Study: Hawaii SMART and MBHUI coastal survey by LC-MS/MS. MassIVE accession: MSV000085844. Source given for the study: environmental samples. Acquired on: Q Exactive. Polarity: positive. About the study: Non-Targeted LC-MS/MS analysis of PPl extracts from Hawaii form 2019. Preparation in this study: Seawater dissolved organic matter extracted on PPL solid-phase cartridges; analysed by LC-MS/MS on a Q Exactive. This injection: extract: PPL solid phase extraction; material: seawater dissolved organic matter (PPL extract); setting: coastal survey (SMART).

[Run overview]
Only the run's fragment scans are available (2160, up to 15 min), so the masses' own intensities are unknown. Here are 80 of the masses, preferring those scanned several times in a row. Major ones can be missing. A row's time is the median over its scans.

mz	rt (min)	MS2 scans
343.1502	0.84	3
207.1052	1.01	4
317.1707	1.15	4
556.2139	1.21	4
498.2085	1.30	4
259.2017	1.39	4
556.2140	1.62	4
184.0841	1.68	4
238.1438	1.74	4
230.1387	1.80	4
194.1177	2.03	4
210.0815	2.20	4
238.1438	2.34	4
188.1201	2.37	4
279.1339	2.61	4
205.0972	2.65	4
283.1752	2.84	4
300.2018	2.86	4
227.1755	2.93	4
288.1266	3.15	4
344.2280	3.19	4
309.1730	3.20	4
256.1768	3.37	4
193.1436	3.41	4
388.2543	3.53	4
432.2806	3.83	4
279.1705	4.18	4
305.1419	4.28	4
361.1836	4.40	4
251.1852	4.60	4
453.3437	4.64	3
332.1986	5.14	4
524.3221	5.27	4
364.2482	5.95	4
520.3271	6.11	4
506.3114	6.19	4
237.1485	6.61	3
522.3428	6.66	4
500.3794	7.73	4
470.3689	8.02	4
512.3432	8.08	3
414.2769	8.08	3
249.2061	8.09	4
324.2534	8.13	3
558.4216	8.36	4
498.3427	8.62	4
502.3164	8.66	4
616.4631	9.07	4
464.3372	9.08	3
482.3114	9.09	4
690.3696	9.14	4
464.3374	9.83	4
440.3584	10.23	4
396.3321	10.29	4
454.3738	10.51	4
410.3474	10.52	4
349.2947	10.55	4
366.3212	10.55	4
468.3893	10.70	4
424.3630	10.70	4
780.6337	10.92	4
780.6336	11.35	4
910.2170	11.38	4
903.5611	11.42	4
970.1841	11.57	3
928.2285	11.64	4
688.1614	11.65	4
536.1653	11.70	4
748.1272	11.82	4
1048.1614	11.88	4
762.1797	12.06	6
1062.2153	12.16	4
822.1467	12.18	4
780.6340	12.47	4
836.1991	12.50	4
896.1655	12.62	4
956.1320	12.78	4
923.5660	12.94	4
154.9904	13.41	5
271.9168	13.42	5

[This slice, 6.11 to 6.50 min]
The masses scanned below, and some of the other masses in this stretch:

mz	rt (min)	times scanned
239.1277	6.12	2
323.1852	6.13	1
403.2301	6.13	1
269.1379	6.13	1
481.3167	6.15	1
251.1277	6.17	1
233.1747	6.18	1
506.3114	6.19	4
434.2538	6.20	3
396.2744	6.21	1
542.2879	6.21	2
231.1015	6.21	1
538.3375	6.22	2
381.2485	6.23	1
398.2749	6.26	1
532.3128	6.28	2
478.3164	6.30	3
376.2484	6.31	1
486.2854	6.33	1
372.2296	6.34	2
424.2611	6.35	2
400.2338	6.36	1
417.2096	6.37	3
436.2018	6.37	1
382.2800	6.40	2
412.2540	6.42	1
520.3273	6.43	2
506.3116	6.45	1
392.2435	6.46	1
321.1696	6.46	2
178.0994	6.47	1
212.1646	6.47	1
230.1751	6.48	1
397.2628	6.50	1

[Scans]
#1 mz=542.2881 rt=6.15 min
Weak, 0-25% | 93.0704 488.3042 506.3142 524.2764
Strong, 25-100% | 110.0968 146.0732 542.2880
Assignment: Small ions: 110.0968 C7H12N+, 93.0704 C7H9+.

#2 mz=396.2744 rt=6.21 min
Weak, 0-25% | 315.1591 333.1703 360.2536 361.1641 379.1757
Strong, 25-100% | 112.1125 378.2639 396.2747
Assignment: C22H38NO5+; most likely C22H37NO5 as [M+H]+. No structure assigned.
Fragment ions: 112.1125 = C7H14N+; 378.2639 = C22H36NO4+; 396.2747 = C22H38NO5+ precursor

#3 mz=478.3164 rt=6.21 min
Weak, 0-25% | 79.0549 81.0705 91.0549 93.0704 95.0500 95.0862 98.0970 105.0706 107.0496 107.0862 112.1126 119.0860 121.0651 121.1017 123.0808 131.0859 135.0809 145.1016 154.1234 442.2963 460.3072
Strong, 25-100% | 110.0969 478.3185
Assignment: Composition C27H44NO6+; not identified further.
Fragment ions: 81.0705 = C6H9+; 93.0704 = C7H9+; 95.0500 = C6H7O+; 95.0862 = C7H11+; 98.0970 = C6H12N+; 105.0706 = C8H9+; 110.0969 = C7H12N+; 112.1126 = C7H14N+; 119.0860 = C9H11+; 121.0651 = C8H9O+; 121.1017 = C9H13+; 123.0808 = C8H11O+; 131.0859 = C10H11+; 135.0809 = C9H11O+; 154.1234 = C9H16NO+; 442.2963 = C27H40NO4+; 460.3072 = C27H42NO5+; 478.3185 = C27H44NO6+ precursor

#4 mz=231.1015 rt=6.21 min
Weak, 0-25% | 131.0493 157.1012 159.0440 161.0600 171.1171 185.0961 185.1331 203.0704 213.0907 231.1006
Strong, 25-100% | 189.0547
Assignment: Composition C14H15O3+; not identified further. Likely class: Coumarins and derivatives.
Fragment ions: 131.0493 = C9H7O+; 159.0440 = C10H7O2+; 189.0547 = C11H9O3+; 203.0704 = C12H11O3+; 231.1006 = C14H15O3+ precursor
Possible structures for C14H14O3 [M+H]+ (probability): C=C(C)Cc1c(OC)ccc2ccc(=O)oc12 (in silico) (0.10); CC=CCc1c(OC)ccc2ccc(=O)oc12 (in silico) (0.05); none of these (0.85)

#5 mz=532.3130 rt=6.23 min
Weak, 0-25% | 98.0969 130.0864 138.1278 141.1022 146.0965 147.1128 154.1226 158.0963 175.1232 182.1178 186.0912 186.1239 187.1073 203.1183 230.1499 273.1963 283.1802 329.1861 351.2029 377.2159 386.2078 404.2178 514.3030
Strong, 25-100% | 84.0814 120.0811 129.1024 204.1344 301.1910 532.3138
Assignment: C27H42N5O6+; most likely C27H41N5O6 as [M+H]+. No structure assigned.
Fragment ions: 84.0814 = C5H10N+; 98.0969 = C6H12N+; 120.0811 = C8H10N+; 129.1024 = C6H13N2O+; 130.0864 = C6H12NO2+; 138.1278 = C9H16N+; 141.1022 = C7H13N2O+; 146.0965 = C10H12N+; 147.1128 = C6H15N2O2+; 154.1226 = C9H16NO+; 158.0963 = C11H12N+; 175.1232 = C11H15N2+; 182.1178 = C10H16NO2+; 186.0912 = C12H12NO+; 186.1239 = C8H16N3O2+; 203.1183 = C12H15N2O+; 204.1344 = C8H18N3O3+; 273.1963 = C17H25N2O+; 283.1802 = C18H23N2O+; 301.1910 = C18H25N2O2+; 329.1861 = C19H25N2O3+; 351.2029 = C17H27N4O4+; 386.2078 = C21H28N3O4+; 404.2178 = C21H30N3O5+; 514.3030 = C27H40N5O5+; 532.3138 = C27H42N5O6+ precursor

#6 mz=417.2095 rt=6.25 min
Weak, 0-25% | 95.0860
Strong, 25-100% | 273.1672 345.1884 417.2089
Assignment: C18H34NaO9+; most likely C18H34O9 as [M+Na]+. No structure assigned. Likely class: Carboxylic acids and derivatives.
Fragment ions: 273.1672 = C12H26NaO5+; 345.1884 = C15H30NaO7+; 417.2089 = C18H34NaO9+ precursor
Possible structures for C18H34O9 [M+Na]+ (probability): O=C(O)CCOCCCOCCCOCCCOCCCOCCC(=O)O (in silico) (0.15); C=CCOCCOCCOCCOCCOCCOCCOCCC(=O)O (0.08); none of these (0.77)

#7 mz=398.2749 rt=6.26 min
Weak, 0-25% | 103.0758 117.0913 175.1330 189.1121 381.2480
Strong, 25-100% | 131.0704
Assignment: C18H40NO8+; most likely C18H36O8 as [M+NH4]+. No structure assigned. Likely class: Organooxygen compounds.
Fragment ions: 103.0758 = C5H11O2+; 117.0913 = C6H13O2+; 131.0704 = C6H11O3+; 175.1330 = C9H19O3+; 381.2480 = C18H37O8+
Possible structures for C18H36O8 [M+NH4]+ (probability): CC(O)COC(C)COC(C)COC(C)COC(C)COC(C)C(=O)O (in silico) (0.14); CC(O)COC(C)COC(C)COC(C)C(=O)OC(C)COC(C)CO (0.05); none of these (0.81)

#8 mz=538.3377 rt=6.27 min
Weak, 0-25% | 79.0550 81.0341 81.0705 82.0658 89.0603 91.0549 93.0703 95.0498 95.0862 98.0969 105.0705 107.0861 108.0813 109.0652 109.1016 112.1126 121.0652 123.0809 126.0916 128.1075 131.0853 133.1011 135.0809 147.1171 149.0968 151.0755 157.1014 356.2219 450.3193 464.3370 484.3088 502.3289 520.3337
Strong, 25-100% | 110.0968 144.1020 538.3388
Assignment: C29H48NO8+; most likely C29H47NO8 as [M+H]+. No structure assigned.
Fragment ions: 81.0341 = C5H5O+; 81.0705 = C6H9+; 82.0658 = C5H8N+; 91.0549 = C7H7+; 93.0703 = C7H9+; 95.0498 = C6H7O+; 95.0862 = C7H11+; 98.0969 = C6H12N+; 105.0705 = C8H9+; 107.0861 = C8H11+; 108.0813 = C7H10N+; 109.0652 = C7H9O+; 109.1016 = C8H13+; 110.0968 = C7H12N+; 112.1126 = C7H14N+; 121.0652 = C8H9O+; 123.0809 = C8H11O+; 126.0916 = C7H12NO+; 135.0809 = C9H11O+; 144.1020 = C7H14NO2+; 149.0968 = C10H13O+; 151.0755 = C9H11O2+; 157.1014 = C12H13+; 464.3370 = C27H46NO5+; 538.3388 = C29H48NO8+ precursor

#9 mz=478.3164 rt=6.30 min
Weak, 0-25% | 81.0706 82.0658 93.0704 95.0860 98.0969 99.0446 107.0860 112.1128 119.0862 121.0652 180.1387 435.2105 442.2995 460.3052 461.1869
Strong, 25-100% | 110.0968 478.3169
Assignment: Composition C27H44NO6+; not identified further.
Fragment ions: 81.0706 = C6H9+; 93.0704 = C7H9+; 98.0969 = C6H12N+; 99.0446 = C5H7O2+; 110.0968 = C7H12N+; 112.1128 = C7H14N+; 180.1387 = C11H18NO+; 478.3169 = C27H44NO6+ precursor

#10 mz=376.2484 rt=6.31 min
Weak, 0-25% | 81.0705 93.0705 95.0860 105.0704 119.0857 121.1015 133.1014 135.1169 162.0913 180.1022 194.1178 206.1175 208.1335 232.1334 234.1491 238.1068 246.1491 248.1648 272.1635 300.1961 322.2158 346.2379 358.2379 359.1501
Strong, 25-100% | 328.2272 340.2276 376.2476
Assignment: C22H34NO4+; most likely C22H33NO4 as [M+H]+. No structure assigned.
Fragment ions: 93.0705 = C7H9+; 95.0860 = C7H11+; 119.0857 = C9H11+; 121.1015 = C9H13+; 133.1014 = C10H13+; 135.1169 = C10H15+; 162.0913 = C10H12NO+; 180.1022 = C10H14NO2+; 194.1178 = C11H16NO2+; 206.1175 = C12H16NO2+; 208.1335 = C12H18NO2+; 232.1334 = C14H18NO2+; 234.1491 = C14H20NO2+; 246.1491 = C15H20NO2+; 248.1648 = C15H22NO2+; 300.1961 = C19H26NO2+; 328.2272 = C21H30NO2+; 340.2276 = C22H30NO2+; 346.2379 = C21H32NO3+; 358.2379 = C22H32NO3+; 376.2476 = C22H34NO4+ precursor

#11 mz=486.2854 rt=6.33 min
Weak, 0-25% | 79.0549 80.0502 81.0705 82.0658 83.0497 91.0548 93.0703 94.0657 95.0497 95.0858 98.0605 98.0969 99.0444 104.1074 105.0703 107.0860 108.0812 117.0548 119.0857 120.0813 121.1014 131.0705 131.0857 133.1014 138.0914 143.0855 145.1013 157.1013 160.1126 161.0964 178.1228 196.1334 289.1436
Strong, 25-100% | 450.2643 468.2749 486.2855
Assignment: Composition C28H40NO6+; not identified further.
Fragment ions: 79.0549 = C6H7+; 80.0502 = C5H6N+; 81.0705 = C6H9+; 82.0658 = C5H8N+; 83.0497 = C5H7O+; 91.0548 = C7H7+; 93.0703 = C7H9+; 94.0657 = C6H8N+; 95.0497 = C6H7O+; 95.0858 = C7H11+; 98.0605 = C5H8NO+; 98.0969 = C6H12N+; 99.0444 = C5H7O2+; 104.1074 = C5H14NO+; 105.0703 = C8H9+; 107.0860 = C8H11+; 108.0812 = C7H10N+; 117.0548 = C5H9O3+; 119.0857 = C9H11+; 120.0813 = C8H10N+; 121.1014 = C9H13+; 131.0705 = C6H11O3+; 131.0857 = C10H11+; 133.1014 = C10H13+; 138.0914 = C8H12NO+; 143.0855 = C11H11+; 145.1013 = C11H13+; 157.1013 = C12H13+; 160.1126 = C11H14N+; 161.0964 = C11H13O+; 178.1228 = C11H16NO+; 196.1334 = C11H18NO2+; 289.1436 = C17H21O4+; 450.2643 = C28H36NO4+; 468.2749 = C28H38NO5+; 486.2855 = C28H40NO6+ precursor

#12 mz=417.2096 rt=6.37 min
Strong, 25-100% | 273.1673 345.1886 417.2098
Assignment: C18H34NaO9+; most likely C18H34O9 as [M+Na]+. No structure assigned. Likely class: Carboxylic acids and derivatives.
Fragment ions: 273.1673 = C12H26NaO5+; 345.1886 = C15H30NaO7+; 417.2098 = C18H34NaO9+ precursor
Possible structures for C18H34O9 [M+Na]+ (probability): O=C(O)CCOCCCOCCCOCCCOCCCOCCC(=O)O (in silico) (0.15); C=CCOCCOCCOCCOCCOCCOCCOCCC(=O)O (0.08); none of these (0.77)

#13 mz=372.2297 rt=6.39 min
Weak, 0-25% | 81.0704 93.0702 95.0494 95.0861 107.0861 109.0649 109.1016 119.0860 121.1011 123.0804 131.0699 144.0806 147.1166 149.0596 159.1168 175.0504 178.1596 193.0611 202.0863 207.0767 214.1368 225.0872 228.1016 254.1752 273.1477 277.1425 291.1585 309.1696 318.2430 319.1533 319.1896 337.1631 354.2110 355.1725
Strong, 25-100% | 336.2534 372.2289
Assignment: Mass differences fit HCl to 336.2534. Small ions: 119.0860 C9H11+, 95.0861 C7H11+.

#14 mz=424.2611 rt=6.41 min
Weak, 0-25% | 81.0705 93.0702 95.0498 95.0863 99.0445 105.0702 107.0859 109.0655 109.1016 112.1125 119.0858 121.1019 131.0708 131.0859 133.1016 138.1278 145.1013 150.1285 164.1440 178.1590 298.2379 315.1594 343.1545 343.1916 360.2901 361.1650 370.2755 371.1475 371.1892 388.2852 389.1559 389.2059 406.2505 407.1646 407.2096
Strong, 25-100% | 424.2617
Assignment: Mass differences fit HCl to 388.2852. Small ions: 164.1440 C11H18N+, 150.1285 C10H16N+, 145.1013 C11H13+, 138.1278 C9H16N+, 133.1016 C10H13+, 131.0859 C10H11+, 131.0708 C6H11O3+, 121.1019 C9H13+, 119.0858 C9H11+, 112.1125 C7H14N+, 109.1016 C8H13+, 109.0655 C7H9O+, 107.0859 C8H11+, 105.0702 C8H9+, 99.0445 C5H7O2+, 95.0863 C7H11+, 95.0498 C6H7O+, 93.0702 C7H9+, 81.0705 C6H9+.

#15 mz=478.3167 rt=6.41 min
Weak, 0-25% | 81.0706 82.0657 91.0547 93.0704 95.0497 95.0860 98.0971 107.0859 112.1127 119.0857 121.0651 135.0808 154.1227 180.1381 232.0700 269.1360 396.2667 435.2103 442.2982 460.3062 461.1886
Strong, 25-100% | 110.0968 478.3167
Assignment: Composition C27H44NO6+; not identified further.
Fragment ions: 81.0706 = C6H9+; 93.0704 = C7H9+; 95.0860 = C7H11+; 98.0971 = C6H12N+; 110.0968 = C7H12N+; 112.1127 = C7H14N+; 154.1227 = C9H16NO+; 460.3062 = C27H42NO5+; 478.3167 = C27H44NO6+ precursor

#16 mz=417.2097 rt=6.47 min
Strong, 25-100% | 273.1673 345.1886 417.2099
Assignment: C18H34NaO9+; most likely C18H34O9 as [M+Na]+. No structure assigned. Likely class: Carboxylic acids and derivatives.
Fragment ions: 273.1673 = C12H26NaO5+; 345.1886 = C15H30NaO7+; 417.2099 = C18H34NaO9+ precursor
Possible structures for C18H34O9 [M+Na]+ (probability): O=C(O)CCOCCCOCCCOCCCOCCCOCCC(=O)O (in silico) (0.15); C=CCOCCOCCOCCOCCOCCOCCOCCC(=O)O (0.08); none of these (0.77)

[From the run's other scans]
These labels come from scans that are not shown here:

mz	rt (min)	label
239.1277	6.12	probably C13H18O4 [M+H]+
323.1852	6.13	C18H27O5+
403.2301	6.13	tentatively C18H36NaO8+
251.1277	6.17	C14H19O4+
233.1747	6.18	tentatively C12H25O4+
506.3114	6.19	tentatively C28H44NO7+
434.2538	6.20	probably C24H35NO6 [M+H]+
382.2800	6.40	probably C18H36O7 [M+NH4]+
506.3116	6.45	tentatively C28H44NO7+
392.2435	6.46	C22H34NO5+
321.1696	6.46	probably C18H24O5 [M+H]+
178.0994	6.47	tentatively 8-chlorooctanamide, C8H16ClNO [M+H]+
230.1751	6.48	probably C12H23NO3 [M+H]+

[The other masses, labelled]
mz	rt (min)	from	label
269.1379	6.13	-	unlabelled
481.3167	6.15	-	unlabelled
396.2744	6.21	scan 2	probably C22H37NO5 [M+H]+
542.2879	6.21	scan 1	unlabelled
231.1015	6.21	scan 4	C14H15O3+
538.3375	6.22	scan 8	probably C29H47NO8 [M+H]+
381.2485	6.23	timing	probably [M+H]+ of the molecule that gives 398.2749 (C18H36O8)
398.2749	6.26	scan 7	probably C18H36O8 [M+NH4]+
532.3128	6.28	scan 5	probably C27H41N5O6 [M+H]+
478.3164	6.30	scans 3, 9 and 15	C27H44NO6+
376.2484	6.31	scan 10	probably C22H33NO4 [M+H]+
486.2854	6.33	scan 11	C28H40NO6+
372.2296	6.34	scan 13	unlabelled
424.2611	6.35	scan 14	unlabelled
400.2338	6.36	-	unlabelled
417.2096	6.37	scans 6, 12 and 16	probably C18H34O9 [M+Na]+
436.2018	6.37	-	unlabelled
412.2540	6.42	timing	probably [M+NH4]+ of the molecule that gives 417.2096 (C18H34O9)
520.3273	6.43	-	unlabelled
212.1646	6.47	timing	probably [M+H-H2O]+ of the molecule that gives 230.1751 (C12H23NO3)
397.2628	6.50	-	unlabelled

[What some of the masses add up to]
- At 6.26 min, 2 masses probably come from one molecule, C18H36O8: 398.2749 [M+NH4]+ and 381.2485 [M+H]+.
- At 6.37 min, 2 masses probably come from one molecule, C18H34O9: 417.2096 [M+Na]+ and 412.2540 [M+NH4]+.
- At 6.48 min, 2 masses probably come from one molecule, C12H23NO3: 230.1751 [M+H]+ and 212.1646 [M+H-H2O]+.